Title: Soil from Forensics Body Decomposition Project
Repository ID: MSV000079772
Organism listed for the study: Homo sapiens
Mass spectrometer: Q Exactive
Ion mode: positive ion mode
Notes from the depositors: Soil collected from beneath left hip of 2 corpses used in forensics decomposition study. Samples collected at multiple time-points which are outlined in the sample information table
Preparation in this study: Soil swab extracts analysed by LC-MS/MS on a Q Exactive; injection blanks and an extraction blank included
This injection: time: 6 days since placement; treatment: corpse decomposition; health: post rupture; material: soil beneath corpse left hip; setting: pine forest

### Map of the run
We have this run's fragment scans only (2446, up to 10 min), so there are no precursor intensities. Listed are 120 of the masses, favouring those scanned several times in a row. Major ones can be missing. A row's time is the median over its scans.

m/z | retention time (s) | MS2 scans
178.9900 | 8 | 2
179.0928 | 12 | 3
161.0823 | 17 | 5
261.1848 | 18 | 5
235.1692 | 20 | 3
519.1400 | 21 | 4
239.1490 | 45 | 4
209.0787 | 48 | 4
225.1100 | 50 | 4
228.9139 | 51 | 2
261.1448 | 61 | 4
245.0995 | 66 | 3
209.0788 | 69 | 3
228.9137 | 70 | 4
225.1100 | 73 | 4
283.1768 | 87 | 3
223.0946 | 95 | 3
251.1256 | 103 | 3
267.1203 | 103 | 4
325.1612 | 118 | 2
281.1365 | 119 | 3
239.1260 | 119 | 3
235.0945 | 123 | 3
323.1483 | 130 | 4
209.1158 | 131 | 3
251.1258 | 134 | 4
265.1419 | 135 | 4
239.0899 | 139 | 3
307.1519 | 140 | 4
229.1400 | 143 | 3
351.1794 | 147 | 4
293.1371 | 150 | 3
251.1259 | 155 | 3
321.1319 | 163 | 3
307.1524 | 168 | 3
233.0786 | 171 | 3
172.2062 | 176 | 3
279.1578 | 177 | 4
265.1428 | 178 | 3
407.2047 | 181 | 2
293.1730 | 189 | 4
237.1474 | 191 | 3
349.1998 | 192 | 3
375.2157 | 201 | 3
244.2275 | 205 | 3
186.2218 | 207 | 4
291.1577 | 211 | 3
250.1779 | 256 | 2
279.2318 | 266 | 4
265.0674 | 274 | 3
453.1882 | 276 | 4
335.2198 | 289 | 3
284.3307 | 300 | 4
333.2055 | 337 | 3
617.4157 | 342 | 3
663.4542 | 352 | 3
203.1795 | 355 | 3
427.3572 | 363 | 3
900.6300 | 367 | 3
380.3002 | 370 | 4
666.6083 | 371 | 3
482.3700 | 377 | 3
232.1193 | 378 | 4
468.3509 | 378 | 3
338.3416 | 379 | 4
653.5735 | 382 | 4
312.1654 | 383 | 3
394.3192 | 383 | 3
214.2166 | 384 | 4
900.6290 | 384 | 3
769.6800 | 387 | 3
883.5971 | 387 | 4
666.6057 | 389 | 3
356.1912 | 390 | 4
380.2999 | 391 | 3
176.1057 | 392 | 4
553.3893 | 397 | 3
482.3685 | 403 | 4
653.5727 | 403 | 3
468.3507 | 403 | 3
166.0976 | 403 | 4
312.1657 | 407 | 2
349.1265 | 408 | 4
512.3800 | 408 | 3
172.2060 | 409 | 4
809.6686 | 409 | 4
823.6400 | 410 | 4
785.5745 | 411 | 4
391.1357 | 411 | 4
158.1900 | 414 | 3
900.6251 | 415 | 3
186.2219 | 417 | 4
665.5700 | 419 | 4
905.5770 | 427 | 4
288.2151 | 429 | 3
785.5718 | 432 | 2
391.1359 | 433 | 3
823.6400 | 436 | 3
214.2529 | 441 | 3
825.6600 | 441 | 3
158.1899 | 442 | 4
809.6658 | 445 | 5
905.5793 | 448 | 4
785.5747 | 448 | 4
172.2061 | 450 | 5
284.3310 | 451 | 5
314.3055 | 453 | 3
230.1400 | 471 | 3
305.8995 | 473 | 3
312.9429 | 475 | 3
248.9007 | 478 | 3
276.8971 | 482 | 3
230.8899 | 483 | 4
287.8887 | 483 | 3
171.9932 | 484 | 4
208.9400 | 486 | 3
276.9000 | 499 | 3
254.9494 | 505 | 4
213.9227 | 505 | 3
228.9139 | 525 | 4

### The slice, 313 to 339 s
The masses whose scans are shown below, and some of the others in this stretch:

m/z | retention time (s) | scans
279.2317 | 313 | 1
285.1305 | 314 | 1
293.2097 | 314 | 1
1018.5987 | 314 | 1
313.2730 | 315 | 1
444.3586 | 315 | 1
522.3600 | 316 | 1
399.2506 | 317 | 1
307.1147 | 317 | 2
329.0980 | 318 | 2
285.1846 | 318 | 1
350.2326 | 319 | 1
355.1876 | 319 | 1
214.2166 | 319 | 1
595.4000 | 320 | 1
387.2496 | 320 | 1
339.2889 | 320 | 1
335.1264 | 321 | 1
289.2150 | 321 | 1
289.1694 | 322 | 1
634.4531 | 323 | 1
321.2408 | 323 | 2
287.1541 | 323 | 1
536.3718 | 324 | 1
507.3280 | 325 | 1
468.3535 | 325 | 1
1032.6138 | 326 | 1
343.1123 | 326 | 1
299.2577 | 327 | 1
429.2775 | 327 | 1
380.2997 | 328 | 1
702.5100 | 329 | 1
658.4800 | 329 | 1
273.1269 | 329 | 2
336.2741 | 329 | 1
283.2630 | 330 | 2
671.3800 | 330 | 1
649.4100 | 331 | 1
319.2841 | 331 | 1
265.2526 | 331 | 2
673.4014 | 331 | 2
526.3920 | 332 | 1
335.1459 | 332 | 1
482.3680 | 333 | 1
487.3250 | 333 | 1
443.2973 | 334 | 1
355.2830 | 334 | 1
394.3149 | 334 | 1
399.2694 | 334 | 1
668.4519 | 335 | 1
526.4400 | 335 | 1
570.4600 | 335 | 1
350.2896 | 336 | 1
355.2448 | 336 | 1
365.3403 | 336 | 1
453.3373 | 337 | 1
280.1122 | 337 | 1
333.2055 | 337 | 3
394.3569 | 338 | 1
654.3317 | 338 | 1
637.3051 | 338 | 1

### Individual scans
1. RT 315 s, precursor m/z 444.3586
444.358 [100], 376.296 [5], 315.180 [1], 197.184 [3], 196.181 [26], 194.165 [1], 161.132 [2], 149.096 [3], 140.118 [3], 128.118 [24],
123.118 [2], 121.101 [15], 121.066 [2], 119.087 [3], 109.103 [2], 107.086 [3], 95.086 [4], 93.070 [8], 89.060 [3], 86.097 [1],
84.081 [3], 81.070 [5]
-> Precursor loses C5H8 to 376.296. Small ions: 161.132 C12H17+, 140.118 C7H14N3+, 121.101 C9H13+, 107.086 C8H11+, 95.086 C7H11+, 93.070 C7H9+, 89.060 C4H9O2+, 86.097 C5H12N+, 84.081 C5H10N+, 81.070 C6H9+. Tentative formulas, best first: C27H46N3O2+ 0.32. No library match.

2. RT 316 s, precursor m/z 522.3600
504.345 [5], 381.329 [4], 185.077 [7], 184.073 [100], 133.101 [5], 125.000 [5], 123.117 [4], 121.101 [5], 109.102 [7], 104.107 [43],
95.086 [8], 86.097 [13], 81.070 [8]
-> Small ions: 121.101 C9H13+, 109.102 C8H13+, 104.107 C5H14NO+, 95.086 C7H11+, 86.097 C5H12N+, 81.070 C6H9+. Commonly read as 104.107 (choline), though other structures fit. Tentative formulas, best first: C33H48NO4+ 0.14. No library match.

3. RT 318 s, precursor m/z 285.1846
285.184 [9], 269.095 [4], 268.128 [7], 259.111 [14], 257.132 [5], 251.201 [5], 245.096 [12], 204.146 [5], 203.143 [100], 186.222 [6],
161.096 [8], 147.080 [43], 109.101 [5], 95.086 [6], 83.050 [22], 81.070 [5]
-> Composition C19H25O2+; not identified further.
Assigned peaks:
  m/z 81.070 C6H9+
  m/z 83.050 C5H7O+
  m/z 95.086 C7H11+
  m/z 109.101 C8H13+
  m/z 147.080 C10H11O+
  m/z 161.096 C11H13O+
  m/z 203.143 C14H19O+
  m/z 285.184 C19H25O2+ (precursor)

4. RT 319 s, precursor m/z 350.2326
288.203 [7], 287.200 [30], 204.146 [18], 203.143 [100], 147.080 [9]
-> Tentative formulas, best first: C20H32NO4+ 0.74. Assuming C20H32NO4+: peaks explained: 287.200 C19H27O2+, 203.143 C14H19O+, 147.080 C10H11O+. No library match.

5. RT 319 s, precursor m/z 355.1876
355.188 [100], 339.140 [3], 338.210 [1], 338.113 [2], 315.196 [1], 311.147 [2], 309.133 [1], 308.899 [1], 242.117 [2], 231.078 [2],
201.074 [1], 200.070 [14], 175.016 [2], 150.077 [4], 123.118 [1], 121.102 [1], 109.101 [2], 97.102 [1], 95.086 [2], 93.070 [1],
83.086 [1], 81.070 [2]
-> Composition C20H28NaO4+; not identified further. This ion alone may not settle the call.

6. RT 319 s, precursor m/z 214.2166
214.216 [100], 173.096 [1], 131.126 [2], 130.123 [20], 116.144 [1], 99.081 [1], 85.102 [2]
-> C13H28NO+; most likely C13H27NO as [M+H]+. No structure assigned.
Assigned peaks:
  m/z 85.102 C6H13+
  m/z 99.081 C6H11O+
  m/z 116.144 C7H18N+
  m/z 130.123 C7H16NO+
  m/z 214.216 C13H28NO+ (precursor)

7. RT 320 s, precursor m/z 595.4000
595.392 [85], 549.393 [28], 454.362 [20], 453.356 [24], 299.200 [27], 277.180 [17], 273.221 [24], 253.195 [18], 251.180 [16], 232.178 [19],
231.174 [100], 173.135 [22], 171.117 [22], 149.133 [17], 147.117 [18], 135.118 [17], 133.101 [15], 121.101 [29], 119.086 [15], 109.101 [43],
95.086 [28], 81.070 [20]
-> Precursor loses CH2O2 to 549.393. Small ions: 171.117 C13H15+, 149.133 C11H17+, 147.117 C11H15+, 133.101 C10H13+, 121.101 C9H13+, 119.086 C9H11+, 109.101 C8H13+, 95.086 C7H11+, 81.070 C6H9+. No confident formula. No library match.

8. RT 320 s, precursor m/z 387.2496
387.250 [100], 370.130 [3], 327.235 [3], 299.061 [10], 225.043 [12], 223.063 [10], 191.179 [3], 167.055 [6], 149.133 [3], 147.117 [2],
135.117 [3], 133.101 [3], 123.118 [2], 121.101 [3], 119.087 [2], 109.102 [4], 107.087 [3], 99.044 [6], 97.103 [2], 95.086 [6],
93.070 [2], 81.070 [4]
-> Small ions: 149.133 C11H17+, 147.117 C11H15+, 135.117 C10H15+, 133.101 C10H13+, 121.101 C9H13+, 109.102 C8H13+, 95.086 C7H11+, 93.070 C7H9+, 81.070 C6H9+. No confident formula. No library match.

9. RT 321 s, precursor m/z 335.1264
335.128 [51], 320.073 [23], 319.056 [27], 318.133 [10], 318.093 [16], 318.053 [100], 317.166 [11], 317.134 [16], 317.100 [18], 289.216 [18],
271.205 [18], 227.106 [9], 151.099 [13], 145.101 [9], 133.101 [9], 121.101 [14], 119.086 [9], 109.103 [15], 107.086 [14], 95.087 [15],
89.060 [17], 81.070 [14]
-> Small ions: 145.101 C11H13+, 133.101 C10H13+, 121.101 C9H13+, 119.086 C9H11+, 107.086 C8H11+, 89.060 C4H9O2+, 81.070 C6H9+. Commonly read as 89.060 (polyethylene glycol unit), though other structures fit. No confident formula. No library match.

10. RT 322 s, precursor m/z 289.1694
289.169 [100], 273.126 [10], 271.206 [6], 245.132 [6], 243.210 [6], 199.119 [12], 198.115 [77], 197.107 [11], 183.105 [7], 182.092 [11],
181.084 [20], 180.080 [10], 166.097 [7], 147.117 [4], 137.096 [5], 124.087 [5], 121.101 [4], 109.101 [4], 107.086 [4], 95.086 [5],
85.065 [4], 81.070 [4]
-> Likely DTPD, Cc1ccccc1Nc1ccc(Nc2ccccc2C)cc1 or a close isomer (C20H20N2, [M+H]+).
Assigned peaks:
  m/z 81.070 C6H9+
  m/z 95.086 C7H11+
  m/z 107.086 C8H11+
  m/z 109.101 C8H13+
  m/z 121.101 C9H13+
  m/z 147.117 C11H15+
  m/z 180.080 C13H10N+
  m/z 197.107 C13H13N2+
  m/z 198.115 C13H14N2+•
  m/z 245.132 C19H17+
  m/z 289.169 C20H21N2+ (precursor)
Ranked candidates for C20H20N2 [M+H]+:
  DTPD, Cc1ccccc1Nc1ccc(Nc2ccccc2C)cc1 (0.43)
  Cc1ccc(Nc2ccc(Nc3ccccc3C)cc2)cc1 (0.05)
  other (0.52)

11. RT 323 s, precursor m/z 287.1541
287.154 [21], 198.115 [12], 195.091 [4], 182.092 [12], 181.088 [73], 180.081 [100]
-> C20H19N2+; most likely C20H18N2 as [M+H]+. No structure assigned.
Assigned peaks:
  m/z 180.081 C13H10N+
  m/z 181.088 C13H11N+•
  m/z 195.091 C13H11N2+
  m/z 198.115 C13H14N2+•
  m/z 287.154 C20H19N2+ (precursor)

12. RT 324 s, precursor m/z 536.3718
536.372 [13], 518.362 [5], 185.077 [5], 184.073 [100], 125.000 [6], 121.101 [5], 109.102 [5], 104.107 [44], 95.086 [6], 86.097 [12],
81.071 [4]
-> Level 3: LPC 19:1 | C27H54NO7P | [M+H]+.
Assigned peaks:
  m/z 81.071 C6H9+
  m/z 86.097 C5H12N+
  m/z 95.086 C7H11+
  m/z 104.107 C5H14NO+
  m/z 109.102 C8H13+
  m/z 121.101 C9H13+
  m/z 125.000 C2H6O4P+
  m/z 184.073 C5H15NO4P+
  m/z 518.362 C27H53NO6P+
  m/z 536.372 C27H55NO7P+ (precursor)

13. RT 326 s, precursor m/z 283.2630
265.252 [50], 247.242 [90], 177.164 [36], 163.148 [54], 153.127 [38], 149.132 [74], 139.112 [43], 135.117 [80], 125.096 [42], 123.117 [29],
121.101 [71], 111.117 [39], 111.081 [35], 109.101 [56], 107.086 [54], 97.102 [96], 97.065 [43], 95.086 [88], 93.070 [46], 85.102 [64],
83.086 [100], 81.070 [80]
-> Composition C18H35O2+; not identified further.
Assigned peaks:
  m/z 81.070 C6H9+
  m/z 83.086 C6H11+
  m/z 85.102 C6H13+
  m/z 93.070 C7H9+
  m/z 95.086 C7H11+
  m/z 97.065 C6H9O+
  m/z 97.102 C7H13+
  m/z 107.086 C8H11+
  m/z 109.101 C8H13+
  m/z 111.081 C7H11O+
  m/z 111.117 C8H15+
  m/z 121.101 C9H13+
  m/z 123.117 C9H15+
  m/z 125.096 C8H13O+
  m/z 135.117 C10H15+
  m/z 139.112 C9H15O+
  m/z 149.132 C11H17+
  m/z 153.127 C10H17O+
  m/z 247.242 C18H31+
  m/z 265.252 C18H33O+

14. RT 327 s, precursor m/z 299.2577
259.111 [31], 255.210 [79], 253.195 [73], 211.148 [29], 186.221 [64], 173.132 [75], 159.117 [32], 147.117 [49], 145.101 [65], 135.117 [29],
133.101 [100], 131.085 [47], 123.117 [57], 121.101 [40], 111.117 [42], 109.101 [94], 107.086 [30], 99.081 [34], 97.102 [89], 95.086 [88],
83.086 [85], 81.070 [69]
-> Composition C18H35O3+; not identified further.
Assigned peaks:
  m/z 81.070 C6H9+
  m/z 83.086 C6H11+
  m/z 95.086 C7H11+
  m/z 97.102 C7H13+
  m/z 99.081 C6H11O+
  m/z 107.086 C8H11+
  m/z 109.101 C8H13+
  m/z 111.117 C8H15+
  m/z 121.101 C9H13+
  m/z 123.117 C9H15+
  m/z 131.085 C10H11+
  m/z 133.101 C10H13+
  m/z 135.117 C10H15+
  m/z 145.101 C11H13+
  m/z 147.117 C11H15+
  m/z 159.117 C12H15+

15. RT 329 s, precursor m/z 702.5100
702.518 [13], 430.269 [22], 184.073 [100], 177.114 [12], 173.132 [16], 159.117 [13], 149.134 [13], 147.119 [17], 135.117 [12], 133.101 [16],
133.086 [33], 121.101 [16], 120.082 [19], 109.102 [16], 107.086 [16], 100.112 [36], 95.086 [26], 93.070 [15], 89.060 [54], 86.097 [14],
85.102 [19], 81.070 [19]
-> [M+H]+ of PC 30:2, C38H72NO8P (rule-based lipid annotation).
Assigned peaks:
  m/z 81.070 C6H9+
  m/z 85.102 C6H13+
  m/z 86.097 C5H12N+
  m/z 93.070 C7H9+
  m/z 95.086 C7H11+
  m/z 100.112 C6H14N+
  m/z 107.086 C8H11+
  m/z 109.102 C8H13+
  m/z 121.101 C9H13+
  m/z 133.101 C10H13+
  m/z 135.117 C10H15+
  m/z 159.117 C12H15+
  m/z 173.132 C13H17+
  m/z 184.073 C5H15NO4P+

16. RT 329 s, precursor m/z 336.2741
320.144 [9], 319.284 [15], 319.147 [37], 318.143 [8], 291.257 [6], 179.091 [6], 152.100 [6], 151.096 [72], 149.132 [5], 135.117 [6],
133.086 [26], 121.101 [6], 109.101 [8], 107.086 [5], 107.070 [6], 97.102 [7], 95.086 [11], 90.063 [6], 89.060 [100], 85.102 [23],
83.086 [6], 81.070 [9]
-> C17H38NO5+; most likely C17H34O5 as [M+NH4]+. No structure assigned.
Assigned peaks:
  m/z 81.070 C6H9+
  m/z 83.086 C6H11+
  m/z 85.102 C6H13+
  m/z 95.086 C7H11+
  m/z 97.102 C7H13+
  m/z 107.070 C4H11O3+
  m/z 107.086 C8H11+
  m/z 109.101 C8H13+
  m/z 121.101 C9H13+
  m/z 135.117 C10H15+
  m/z 149.132 C11H17+
  m/z 151.096 C6H15O4+
  m/z 179.091 C7H15O5+

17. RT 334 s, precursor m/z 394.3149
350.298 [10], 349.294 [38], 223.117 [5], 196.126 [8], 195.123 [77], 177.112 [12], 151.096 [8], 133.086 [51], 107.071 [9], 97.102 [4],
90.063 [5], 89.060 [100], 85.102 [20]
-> C20H44NO6+; most likely C20H40O6 as [M+NH4]+. No structure assigned. Class: Carboxylic acids and derivatives.
Assigned peaks:
  m/z 85.102 C6H13+
  m/z 89.060 C4H9O2+
  m/z 97.102 C7H13+
  m/z 107.071 C4H11O3+
  m/z 133.086 C6H13O3+
  m/z 151.096 C6H15O4+
  m/z 177.112 C8H17O4+
  m/z 195.123 C8H19O5+
  m/z 223.117 C9H19O6+
  m/z 349.294 C19H41O5+
Ranked candidates for C20H40O6 [M+NH4]+:
  CCCCCCCCCCCOCCOCCOCCOCCOC=O (in silico) (0.11)
  CCCCCCCCC=COCCOCCOCCOCCOCCO (in silico) (0.03)
  other (0.86)

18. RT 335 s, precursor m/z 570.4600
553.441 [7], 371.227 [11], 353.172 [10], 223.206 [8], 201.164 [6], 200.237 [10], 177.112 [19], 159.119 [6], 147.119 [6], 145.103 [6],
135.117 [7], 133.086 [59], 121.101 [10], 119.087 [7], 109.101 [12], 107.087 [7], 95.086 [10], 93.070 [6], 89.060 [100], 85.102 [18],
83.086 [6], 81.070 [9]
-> C29H64NO9+; most likely C29H60O9 as [M+NH4]+. No structure assigned. Class: Organooxygen compounds.
Assigned peaks:
  m/z 81.070 C6H9+
  m/z 83.086 C6H11+
  m/z 85.102 C6H13+
  m/z 89.060 C4H9O2+
  m/z 93.070 C7H9+
  m/z 95.086 C7H11+
  m/z 109.101 C8H13+
  m/z 121.101 C9H13+
  m/z 133.086 C6H13O3+
  m/z 135.117 C10H15+
  m/z 177.112 C8H17O4+
  m/z 200.237 C13H30N+
  m/z 201.164 C15H21+
  m/z 223.206 C15H27O+
  m/z 371.227 C16H35O9+

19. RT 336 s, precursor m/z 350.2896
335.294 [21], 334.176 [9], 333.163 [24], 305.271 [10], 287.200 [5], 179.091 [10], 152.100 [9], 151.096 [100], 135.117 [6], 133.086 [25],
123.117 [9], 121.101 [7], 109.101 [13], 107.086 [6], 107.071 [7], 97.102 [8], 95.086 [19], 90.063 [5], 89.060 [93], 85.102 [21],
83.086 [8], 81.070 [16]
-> C18H40NO5+; most likely C18H36O5 as [M+NH4]+. No structure assigned.
Assigned peaks:
  m/z 81.070 C6H9+
  m/z 83.086 C6H11+
  m/z 85.102 C6H13+
  m/z 95.086 C7H11+
  m/z 97.102 C7H13+
  m/z 107.071 C4H11O3+
  m/z 107.086 C8H11+
  m/z 109.101 C8H13+
  m/z 121.101 C9H13+
  m/z 123.117 C9H15+
  m/z 135.117 C10H15+
  m/z 151.096 C6H15O4+
  m/z 179.091 C7H15O5+
  m/z 305.271 C17H37O4+
Ranked candidates for C18H36O5 [M+NH4]+:
  CCCCCCCCCCCOCCOCCOCCOC=O (in silico) (0.15)
  other (0.85)

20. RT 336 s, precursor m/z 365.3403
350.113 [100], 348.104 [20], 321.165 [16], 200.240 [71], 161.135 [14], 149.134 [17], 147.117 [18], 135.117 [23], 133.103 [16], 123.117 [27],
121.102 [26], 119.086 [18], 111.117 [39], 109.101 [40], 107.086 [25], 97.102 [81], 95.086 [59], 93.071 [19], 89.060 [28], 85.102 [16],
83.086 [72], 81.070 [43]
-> Composition C24H45O2+; not identified further. Class: Fatty Acyls.
Assigned peaks:
  m/z 81.070 C6H9+
  m/z 83.086 C6H11+
  m/z 85.102 C6H13+
  m/z 93.071 C7H9+
  m/z 95.086 C7H11+
  m/z 97.102 C7H13+
  m/z 107.086 C8H11+
  m/z 109.101 C8H13+
  m/z 111.117 C8H15+
  m/z 119.086 C9H11+
  m/z 121.102 C9H13+
  m/z 123.117 C9H15+
  m/z 135.117 C10H15+
  m/z 147.117 C11H15+

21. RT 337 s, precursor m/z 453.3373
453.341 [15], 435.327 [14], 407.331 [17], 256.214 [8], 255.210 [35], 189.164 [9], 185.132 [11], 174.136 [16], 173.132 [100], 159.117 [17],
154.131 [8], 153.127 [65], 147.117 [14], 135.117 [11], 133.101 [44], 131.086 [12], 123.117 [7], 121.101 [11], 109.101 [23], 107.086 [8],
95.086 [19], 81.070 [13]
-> Composition C30H45O3+; not identified further.
Assigned peaks:
  m/z 81.070 C6H9+
  m/z 95.086 C7H11+
  m/z 107.086 C8H11+
  m/z 109.101 C8H13+
  m/z 121.101 C9H13+
  m/z 123.117 C9H15+
  m/z 131.086 C10H11+
  m/z 133.101 C10H13+
  m/z 135.117 C10H15+
  m/z 147.117 C11H15+
  m/z 153.127 C10H17O+
  m/z 159.117 C12H15+
  m/z 173.132 C13H17+
  m/z 185.132 C14H17+
  m/z 189.164 C14H21+
  m/z 255.210 C19H27+
  m/z 407.331 C29H43O+
  m/z 435.327 C30H43O2+
  m/z 453.341 C30H45O3+ (precursor)

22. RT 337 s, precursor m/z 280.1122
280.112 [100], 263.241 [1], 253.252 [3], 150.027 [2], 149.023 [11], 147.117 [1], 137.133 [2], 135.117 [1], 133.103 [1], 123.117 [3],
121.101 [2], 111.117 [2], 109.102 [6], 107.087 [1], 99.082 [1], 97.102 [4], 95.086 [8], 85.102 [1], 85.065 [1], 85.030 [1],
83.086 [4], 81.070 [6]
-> Small ions: 147.117 C11H15+, 137.133 C10H17+, 135.117 C10H15+, 123.117 C9H15+, 121.101 C9H13+, 111.117 C8H15+, 109.102 C8H13+, 97.102 C7H13+, 95.086 C7H11+, 85.102 C6H13+, 85.065 C5H9O+, 83.086 C6H11+, 81.070 C6H9+. Tentative formulas, best first: C13H18N3O2S+ 0.12. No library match.

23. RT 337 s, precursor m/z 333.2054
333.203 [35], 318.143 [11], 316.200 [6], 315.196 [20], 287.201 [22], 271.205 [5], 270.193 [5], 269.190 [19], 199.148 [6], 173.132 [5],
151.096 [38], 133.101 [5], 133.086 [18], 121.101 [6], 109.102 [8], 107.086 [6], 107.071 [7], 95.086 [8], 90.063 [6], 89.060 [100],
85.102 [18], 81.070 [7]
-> Composition C20H29O4+; not identified further.
Assigned peaks:
  m/z 81.070 C6H9+
  m/z 85.102 C6H13+
  m/z 95.086 C7H11+
  m/z 107.071 C4H11O3+
  m/z 107.086 C8H11+
  m/z 109.102 C8H13+
  m/z 121.101 C9H13+
  m/z 133.101 C10H13+
  m/z 151.096 C6H15O4+
  m/z 173.132 C13H17+
  m/z 199.148 C15H19+
  m/z 269.190 C19H25O+
  m/z 271.205 C19H27O+
  m/z 287.201 C19H27O2+
  m/z 315.196 C20H27O3+
  m/z 333.203 C20H29O4+ (precursor)

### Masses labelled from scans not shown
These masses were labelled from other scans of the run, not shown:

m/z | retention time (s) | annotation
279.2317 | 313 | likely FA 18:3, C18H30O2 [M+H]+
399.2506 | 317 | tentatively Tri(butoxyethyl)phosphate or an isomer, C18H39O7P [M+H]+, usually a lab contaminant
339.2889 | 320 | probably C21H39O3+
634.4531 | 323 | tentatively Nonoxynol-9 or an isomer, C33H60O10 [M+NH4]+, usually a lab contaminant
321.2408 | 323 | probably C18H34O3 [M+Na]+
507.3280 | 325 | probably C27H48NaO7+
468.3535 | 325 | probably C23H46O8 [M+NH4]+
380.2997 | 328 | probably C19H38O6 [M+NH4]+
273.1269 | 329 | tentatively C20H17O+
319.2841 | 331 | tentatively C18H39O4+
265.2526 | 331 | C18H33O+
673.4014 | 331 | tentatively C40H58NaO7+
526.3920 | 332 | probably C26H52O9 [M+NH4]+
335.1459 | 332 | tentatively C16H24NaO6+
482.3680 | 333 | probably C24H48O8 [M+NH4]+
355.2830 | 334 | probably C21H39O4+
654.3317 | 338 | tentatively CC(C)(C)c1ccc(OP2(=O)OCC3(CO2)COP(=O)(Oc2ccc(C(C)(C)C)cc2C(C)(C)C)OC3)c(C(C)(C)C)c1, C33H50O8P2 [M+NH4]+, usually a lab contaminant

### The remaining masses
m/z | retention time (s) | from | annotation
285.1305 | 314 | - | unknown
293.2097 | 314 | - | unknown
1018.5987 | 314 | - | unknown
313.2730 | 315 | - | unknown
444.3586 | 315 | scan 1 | unknown
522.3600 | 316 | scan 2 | unknown
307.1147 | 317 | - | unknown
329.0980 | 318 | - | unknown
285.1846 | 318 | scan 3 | C19H25O2+
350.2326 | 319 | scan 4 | unknown
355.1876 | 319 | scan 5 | probably C20H28NaO4+
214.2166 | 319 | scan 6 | probably C13H27NO [M+H]+
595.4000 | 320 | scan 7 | unknown
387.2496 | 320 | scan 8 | unknown
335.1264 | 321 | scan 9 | unknown
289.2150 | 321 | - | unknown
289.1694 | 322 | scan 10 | likely DTPD or an isomer, C20H20N2 [M+H]+, usually a lab contaminant
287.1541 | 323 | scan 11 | probably C20H18N2 [M+H]+
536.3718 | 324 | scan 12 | LPC 19:1, C27H54NO7P [M+H]+
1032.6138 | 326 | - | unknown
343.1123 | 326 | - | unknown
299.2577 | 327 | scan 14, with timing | probably [M+H]+ of the molecule that gives 321.2408 (C18H34O3)
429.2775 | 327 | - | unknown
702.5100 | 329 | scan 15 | PC 30:2, C38H72NO8P [M+H]+
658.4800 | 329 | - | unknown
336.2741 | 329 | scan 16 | probably C17H34O5 [M+NH4]+
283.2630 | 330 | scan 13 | C18H35O2+
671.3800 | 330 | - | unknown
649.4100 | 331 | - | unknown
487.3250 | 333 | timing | probably [M+Na]+ of the molecule that gives 482.3680 (C24H48O8)
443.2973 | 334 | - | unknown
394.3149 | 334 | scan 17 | probably C20H40O6 [M+NH4]+
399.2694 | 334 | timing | probably [M+Na]+ of the molecule that gives 394.3149 (C20H40O6)
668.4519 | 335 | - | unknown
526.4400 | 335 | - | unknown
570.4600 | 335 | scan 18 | probably C29H60O9 [M+NH4]+
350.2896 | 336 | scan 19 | probably C18H36O5 [M+NH4]+
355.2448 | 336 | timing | probably [M+Na]+ of the molecule that gives 350.2896 (C18H36O5)
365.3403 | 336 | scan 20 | C24H45O2+
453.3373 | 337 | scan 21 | C30H45O3+
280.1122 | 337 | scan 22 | unknown
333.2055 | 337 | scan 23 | C20H29O4+
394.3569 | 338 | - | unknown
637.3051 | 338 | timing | probably [M+H]+ of the molecule that gives 654.3317 (C33H50O8P2), usually a lab contaminant

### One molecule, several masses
- At 323 s, 2 masses probably come from one molecule, C18H34O3: 321.2408 [M+Na]+ and 299.2577 [M+H]+.
- At 333 s, 2 masses probably come from one molecule, C24H48O8: 482.3680 [M+NH4]+ and 487.3250 [M+Na]+.
- At 334 s, 2 masses probably come from one molecule, C20H40O6: 394.3149 [M+NH4]+ and 399.2694 [M+Na]+.
- At 336 s, 2 masses probably come from one molecule, C18H36O5: 350.2896 [M+NH4]+ and 355.2448 [M+Na]+.
- At 338 s, 2 masses probably come from one molecule, tentatively CC(C)(C)c1ccc(OP2(=O)OCC3(CO2)COP(=O)(Oc2ccc(C(C)(C)C)cc2C(C)(C)C)OC3)c(C(C)(C)C)c1 (C33H50O8P2), usually a lab contaminant: 654.3317 [M+NH4]+ and 637.3051 [M+H]+.